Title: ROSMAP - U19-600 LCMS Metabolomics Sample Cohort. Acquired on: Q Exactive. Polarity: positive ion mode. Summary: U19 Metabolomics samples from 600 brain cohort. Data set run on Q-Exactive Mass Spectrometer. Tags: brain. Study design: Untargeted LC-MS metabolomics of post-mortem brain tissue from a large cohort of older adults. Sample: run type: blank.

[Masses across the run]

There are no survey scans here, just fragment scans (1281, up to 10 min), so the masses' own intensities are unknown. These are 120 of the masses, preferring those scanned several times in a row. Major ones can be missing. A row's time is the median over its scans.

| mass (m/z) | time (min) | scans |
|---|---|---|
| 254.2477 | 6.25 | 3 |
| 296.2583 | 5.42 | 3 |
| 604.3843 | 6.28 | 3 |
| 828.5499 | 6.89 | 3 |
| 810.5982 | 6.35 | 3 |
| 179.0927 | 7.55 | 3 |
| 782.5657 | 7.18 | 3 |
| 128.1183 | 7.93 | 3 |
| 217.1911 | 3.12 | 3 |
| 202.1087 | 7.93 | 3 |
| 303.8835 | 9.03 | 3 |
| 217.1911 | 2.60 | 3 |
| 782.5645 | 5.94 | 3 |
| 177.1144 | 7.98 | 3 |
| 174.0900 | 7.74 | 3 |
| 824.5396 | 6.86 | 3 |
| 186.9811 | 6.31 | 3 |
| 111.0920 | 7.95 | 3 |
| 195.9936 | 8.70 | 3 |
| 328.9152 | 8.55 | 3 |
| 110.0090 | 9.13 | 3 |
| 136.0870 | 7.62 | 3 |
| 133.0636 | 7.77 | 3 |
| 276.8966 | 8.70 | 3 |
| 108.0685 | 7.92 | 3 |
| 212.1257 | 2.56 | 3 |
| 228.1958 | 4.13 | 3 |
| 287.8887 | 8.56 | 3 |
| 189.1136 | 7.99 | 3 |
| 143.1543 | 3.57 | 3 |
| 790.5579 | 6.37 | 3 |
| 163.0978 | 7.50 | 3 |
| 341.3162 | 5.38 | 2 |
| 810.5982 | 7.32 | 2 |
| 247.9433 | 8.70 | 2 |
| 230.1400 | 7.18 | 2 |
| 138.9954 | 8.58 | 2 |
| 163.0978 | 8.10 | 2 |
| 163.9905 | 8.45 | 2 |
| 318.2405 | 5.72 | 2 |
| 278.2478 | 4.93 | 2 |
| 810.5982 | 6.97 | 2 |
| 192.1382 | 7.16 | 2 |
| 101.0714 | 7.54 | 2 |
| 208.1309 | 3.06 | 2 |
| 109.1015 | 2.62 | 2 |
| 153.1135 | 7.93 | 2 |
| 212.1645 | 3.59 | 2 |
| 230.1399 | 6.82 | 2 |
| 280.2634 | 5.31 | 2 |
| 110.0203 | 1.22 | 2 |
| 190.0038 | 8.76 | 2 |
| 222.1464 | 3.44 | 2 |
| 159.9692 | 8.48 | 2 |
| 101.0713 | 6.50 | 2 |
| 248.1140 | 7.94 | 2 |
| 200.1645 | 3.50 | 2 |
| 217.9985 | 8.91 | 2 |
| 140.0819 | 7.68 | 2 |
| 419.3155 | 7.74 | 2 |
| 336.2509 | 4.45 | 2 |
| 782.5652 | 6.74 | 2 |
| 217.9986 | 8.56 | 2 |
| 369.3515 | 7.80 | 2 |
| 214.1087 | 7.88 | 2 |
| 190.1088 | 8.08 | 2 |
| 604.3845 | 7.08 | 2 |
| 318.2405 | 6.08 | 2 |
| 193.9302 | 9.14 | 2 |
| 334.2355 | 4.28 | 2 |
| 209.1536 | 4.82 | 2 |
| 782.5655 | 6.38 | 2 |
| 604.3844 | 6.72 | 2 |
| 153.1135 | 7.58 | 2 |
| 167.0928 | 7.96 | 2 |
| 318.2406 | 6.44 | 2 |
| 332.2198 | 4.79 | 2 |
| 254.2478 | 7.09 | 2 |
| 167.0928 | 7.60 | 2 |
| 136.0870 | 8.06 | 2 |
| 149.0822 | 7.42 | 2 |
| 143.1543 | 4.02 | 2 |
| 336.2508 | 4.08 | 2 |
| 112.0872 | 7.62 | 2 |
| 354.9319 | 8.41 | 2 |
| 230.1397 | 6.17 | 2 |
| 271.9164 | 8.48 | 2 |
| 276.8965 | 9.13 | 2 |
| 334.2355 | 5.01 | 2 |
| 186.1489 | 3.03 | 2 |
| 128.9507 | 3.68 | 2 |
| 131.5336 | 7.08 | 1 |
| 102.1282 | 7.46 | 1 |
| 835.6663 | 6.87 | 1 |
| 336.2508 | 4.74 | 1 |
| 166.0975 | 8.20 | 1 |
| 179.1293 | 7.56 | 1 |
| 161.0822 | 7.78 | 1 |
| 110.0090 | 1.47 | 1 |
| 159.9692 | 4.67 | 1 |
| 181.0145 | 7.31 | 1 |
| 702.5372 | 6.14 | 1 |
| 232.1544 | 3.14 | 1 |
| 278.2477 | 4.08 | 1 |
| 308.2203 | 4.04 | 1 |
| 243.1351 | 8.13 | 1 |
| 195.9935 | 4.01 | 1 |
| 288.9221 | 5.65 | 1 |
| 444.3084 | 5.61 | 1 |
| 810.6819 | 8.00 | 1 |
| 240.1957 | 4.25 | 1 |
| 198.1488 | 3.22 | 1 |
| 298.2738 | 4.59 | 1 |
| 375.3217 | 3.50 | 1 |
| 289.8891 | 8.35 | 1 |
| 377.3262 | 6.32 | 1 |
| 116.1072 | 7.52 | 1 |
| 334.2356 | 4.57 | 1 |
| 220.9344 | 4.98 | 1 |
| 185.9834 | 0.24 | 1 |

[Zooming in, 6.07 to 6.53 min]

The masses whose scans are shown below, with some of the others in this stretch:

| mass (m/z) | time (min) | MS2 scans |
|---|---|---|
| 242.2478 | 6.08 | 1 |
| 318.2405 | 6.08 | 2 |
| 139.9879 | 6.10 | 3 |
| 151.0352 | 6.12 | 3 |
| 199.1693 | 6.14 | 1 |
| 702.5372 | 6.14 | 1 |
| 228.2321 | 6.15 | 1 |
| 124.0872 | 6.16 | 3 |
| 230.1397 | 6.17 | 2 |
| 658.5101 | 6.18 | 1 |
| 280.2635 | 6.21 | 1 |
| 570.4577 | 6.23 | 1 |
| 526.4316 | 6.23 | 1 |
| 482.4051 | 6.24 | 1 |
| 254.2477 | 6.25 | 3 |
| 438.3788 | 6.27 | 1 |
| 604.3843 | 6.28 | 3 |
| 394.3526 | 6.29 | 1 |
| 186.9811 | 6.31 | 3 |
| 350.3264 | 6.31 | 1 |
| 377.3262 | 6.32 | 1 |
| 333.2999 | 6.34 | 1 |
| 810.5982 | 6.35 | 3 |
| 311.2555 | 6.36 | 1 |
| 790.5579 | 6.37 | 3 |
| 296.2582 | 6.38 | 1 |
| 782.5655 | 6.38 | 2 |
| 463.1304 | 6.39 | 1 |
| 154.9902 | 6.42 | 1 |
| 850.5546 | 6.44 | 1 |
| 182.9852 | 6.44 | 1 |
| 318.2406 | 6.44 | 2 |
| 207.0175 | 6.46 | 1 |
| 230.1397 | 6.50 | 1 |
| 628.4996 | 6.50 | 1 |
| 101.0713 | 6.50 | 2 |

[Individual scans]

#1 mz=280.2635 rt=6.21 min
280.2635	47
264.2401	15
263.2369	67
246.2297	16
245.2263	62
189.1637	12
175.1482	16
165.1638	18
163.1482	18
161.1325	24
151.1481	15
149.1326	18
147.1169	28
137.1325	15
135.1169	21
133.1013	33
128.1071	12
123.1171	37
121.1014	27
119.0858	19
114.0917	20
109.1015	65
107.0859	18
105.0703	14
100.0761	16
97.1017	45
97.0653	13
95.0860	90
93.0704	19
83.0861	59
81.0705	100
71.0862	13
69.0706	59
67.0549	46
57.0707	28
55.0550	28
Mass differences fit NH3 to 263.2369, H2O + NH3 to 245.2263. A weak lead: FA 18:2 amide, C18H33NO, [M+H]+. (p = 0.66)

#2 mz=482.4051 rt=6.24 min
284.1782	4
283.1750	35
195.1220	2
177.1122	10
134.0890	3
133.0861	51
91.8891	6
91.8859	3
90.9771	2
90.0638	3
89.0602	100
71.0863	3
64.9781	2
Likely formula C25H52O7 ([M+NH4]+, ion C25H56NO7+). (p = 0.87). Likely class: Organooxygen compounds.
Possible structures for C25H52O7 [M+NH4]+ (probability):
  CCCCCCCCCCCCCOCCOCCOCCOCCOCCOCCO 27%
  CCCCCCCCCCCC(C)OCCOCCOCCOCCOCCOCCO (in silico) 8%
  other 65%

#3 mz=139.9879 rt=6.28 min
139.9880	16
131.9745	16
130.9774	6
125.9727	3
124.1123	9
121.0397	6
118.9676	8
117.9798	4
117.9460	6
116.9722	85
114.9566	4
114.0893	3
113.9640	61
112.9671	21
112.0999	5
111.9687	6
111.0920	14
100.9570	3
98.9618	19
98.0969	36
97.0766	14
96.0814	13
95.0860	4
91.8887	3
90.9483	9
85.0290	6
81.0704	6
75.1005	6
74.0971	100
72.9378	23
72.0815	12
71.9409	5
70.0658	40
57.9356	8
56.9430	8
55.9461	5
Reads as inorganic or metal-containing ion. A better scan would help confirm this. (p = 0.78)

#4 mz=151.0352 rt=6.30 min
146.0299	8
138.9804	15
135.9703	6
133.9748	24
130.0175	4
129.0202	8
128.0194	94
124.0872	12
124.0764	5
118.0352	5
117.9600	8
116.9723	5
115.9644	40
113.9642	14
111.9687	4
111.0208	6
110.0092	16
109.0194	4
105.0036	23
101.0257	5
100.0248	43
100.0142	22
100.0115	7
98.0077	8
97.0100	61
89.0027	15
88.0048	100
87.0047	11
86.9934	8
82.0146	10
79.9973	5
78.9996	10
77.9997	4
Reads as magnesium adduct ion (MgC5H7N2O2+). A better scan would help confirm this. (p = 0.73)

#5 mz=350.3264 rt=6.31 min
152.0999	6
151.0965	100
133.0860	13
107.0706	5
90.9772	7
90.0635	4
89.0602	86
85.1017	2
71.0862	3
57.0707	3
[M+NH4]+ of C19H40O4; a weak lead is 2-[2-(2-tridecoxyethoxy)ethoxy]ethanol, CCCCCCCCCCCCCOCCOCCOCCO or something close to it. (p = 0.50) Likely class: Organooxygen compounds.

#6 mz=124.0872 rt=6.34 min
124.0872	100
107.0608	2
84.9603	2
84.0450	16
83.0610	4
Mass differences fit NH3 to 107.0608. Tentative composition C6H10N3+.

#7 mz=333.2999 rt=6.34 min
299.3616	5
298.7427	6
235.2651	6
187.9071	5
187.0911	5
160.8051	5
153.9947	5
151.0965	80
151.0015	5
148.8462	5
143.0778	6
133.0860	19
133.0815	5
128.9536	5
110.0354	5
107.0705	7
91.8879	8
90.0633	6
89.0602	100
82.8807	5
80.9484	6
Elutes with scan 5, and together they fit one molecule, C19H40O4, as [M+NH4]+ there and [M+H]+ here. [M+H]+ of C19H40O4; a weak lead is 2-[2-(2-tridecoxyethoxy)ethoxy]ethanol, CCCCCCCCCCCCCOCCOCCOCCO or something close to it. A better scan would help confirm this. (p = 0.59)

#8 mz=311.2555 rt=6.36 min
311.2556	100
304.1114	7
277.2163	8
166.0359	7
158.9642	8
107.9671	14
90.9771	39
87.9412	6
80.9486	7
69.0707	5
Ion formula C17H36NaO3+; adduct and structure open. This ion alone may not settle the call.

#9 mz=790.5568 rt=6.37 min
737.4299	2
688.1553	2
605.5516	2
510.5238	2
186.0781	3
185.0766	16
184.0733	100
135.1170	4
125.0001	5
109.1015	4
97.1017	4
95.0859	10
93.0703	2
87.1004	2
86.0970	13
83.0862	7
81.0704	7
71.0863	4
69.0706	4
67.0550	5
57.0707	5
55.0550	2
Likely formula C42H80NO10P ([M+H]+, ion C42H81NO10P+). (p = 0.89) Likely class: Glycerophospholipids.

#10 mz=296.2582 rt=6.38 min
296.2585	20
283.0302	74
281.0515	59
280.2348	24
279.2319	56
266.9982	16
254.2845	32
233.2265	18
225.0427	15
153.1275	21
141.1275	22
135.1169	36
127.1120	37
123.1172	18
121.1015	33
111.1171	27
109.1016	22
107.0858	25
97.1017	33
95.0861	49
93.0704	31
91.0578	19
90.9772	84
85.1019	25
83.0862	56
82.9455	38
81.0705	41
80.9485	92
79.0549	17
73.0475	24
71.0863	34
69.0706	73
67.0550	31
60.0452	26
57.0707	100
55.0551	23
Mass differences fit NH3 to 279.2319. Tentative composition C18H34NO2+. (p = 0.79)

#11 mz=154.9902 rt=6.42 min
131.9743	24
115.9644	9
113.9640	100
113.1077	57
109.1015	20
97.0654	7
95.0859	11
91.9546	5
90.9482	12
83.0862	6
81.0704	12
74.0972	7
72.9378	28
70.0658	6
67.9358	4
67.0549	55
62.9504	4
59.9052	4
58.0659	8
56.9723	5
Reads as iron adduct ion (FeC4H7N2O+). (p = 0.94)

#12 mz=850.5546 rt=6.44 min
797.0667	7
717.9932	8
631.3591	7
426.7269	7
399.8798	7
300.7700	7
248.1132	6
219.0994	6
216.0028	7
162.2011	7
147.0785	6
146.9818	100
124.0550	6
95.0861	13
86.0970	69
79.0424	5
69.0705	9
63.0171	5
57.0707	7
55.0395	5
No formula scored well. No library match.

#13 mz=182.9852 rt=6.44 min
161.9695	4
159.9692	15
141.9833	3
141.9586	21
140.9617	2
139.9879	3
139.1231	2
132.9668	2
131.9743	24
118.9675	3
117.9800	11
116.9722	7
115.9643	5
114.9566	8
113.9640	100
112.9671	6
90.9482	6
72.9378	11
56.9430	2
Reads as inorganic or metal-containing ion. (p = 0.80)

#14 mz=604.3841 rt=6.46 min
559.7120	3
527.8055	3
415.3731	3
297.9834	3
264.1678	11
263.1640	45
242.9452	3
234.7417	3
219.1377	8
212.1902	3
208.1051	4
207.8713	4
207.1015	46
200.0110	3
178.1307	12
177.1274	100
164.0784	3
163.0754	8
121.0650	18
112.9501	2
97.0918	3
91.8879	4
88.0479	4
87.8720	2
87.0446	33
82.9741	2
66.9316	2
[M+NH4]+ of C34H50O8, probably Cc1cc(CCC(=O)OCCOCCOCCOC(=O)CCc2cc(C)c(O)c(C(C)(C)C)c2)cc(C(C)(C)C)c1O. (p = 0.85). Likely class: Benzene and substituted derivatives.
Possible structures for C34H50O8 [M+NH4]+ (probability):
  Cc1cc(CCC(=O)OCCOCCOCCOC(=O)CCc2cc(C)c(O)c(C(C)(C)C)c2)cc(C(C)(C)C)c1O 85%
  other 15%

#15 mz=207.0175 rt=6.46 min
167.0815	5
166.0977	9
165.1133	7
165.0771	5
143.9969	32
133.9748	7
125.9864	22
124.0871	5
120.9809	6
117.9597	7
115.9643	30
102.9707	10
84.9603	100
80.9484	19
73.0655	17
Reads as inorganic or metal-containing ion. (p = 0.80)

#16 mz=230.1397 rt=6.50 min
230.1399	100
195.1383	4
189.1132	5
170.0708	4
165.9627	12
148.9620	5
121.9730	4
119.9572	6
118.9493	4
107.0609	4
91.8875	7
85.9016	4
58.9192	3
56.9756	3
Tentative composition C12H16N5+. A better scan would help confirm this.

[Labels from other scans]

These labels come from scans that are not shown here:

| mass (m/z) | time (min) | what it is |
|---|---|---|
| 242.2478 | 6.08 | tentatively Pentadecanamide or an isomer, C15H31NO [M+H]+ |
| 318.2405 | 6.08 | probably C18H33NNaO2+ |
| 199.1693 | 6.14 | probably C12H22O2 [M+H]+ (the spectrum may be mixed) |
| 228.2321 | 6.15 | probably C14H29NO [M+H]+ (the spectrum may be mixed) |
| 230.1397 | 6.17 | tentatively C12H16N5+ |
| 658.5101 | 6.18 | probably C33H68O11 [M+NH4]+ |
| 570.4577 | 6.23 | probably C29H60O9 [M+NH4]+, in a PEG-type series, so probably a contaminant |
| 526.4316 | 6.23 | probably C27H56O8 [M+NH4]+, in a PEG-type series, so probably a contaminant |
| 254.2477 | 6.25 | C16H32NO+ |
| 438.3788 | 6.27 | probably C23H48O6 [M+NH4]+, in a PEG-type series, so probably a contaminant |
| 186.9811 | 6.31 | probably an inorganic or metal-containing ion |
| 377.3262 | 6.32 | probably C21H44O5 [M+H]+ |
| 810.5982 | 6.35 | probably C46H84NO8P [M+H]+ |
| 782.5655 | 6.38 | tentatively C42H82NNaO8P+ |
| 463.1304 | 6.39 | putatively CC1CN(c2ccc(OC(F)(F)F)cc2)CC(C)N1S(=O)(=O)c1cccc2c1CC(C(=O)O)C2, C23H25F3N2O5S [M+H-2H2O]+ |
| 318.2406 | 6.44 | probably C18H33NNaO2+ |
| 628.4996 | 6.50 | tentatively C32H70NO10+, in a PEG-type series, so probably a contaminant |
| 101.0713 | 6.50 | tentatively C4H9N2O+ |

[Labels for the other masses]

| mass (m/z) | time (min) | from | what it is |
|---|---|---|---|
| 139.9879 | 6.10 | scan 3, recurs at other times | probably an inorganic or metal-containing ion (perhaps background, or a peak's tail) |
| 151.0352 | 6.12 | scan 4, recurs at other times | probably a magnesium adduct ion (perhaps background, or a peak's tail) |
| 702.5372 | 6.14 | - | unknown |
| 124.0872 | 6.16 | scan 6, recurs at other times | tentatively C6H10N3+ (perhaps background, or a peak's tail) |
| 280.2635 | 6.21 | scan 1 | tentatively FA 18:2 amide, C18H33NO [M+H]+ |
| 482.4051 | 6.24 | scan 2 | probably C25H52O7 [M+NH4]+, in a PEG-type series, so probably a contaminant |
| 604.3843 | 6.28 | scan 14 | likely Cc1cc(CCC(=O)OCCOCCOCCOC(=O)CCc2cc(C)c(O)c(C(C)(C)C)c2)cc(C(C)(C)C)c1O, C34H50O8 [M+NH4]+, usually a lab contaminant |
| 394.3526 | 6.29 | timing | probably [M+NH4]+ of the molecule that gives 377.3262 (C21H44O5) |
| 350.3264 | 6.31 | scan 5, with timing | probably [M+NH4]+ of the molecule that gives 333.2999 (tentatively 2-[2-(2-tridecoxyethoxy)ethoxy]ethanol or an isomer), usually a lab contaminant |
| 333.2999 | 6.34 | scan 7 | tentatively 2-[2-(2-tridecoxyethoxy)ethoxy]ethanol or an isomer, C19H40O4 [M+H]+, usually a lab contaminant |
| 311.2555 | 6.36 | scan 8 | probably C17H36NaO3+ |
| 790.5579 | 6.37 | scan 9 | probably C42H80NO10P [M+H]+ |
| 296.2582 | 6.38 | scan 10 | tentatively C18H34NO2+ |
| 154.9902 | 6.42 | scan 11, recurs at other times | probably an iron adduct ion (perhaps background, or a peak's tail) |
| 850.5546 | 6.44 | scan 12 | unknown |
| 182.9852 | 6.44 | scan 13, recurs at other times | probably an inorganic or metal-containing ion (perhaps background, or a peak's tail) |
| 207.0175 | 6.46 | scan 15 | probably an inorganic or metal-containing ion |
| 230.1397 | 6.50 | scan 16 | tentatively C12H16N5+ |

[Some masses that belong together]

- At 6.32 min, 2 masses probably come from one molecule, C21H44O5: 377.3262 [M+H]+ and 394.3526 [M+NH4]+.
- At 6.34 min, 2 masses probably come from one molecule, tentatively 2-[2-(2-tridecoxyethoxy)ethoxy]ethanol or an isomer (C19H40O4), usually a lab contaminant: 333.2999 [M+H]+ and 350.3264 [M+NH4]+.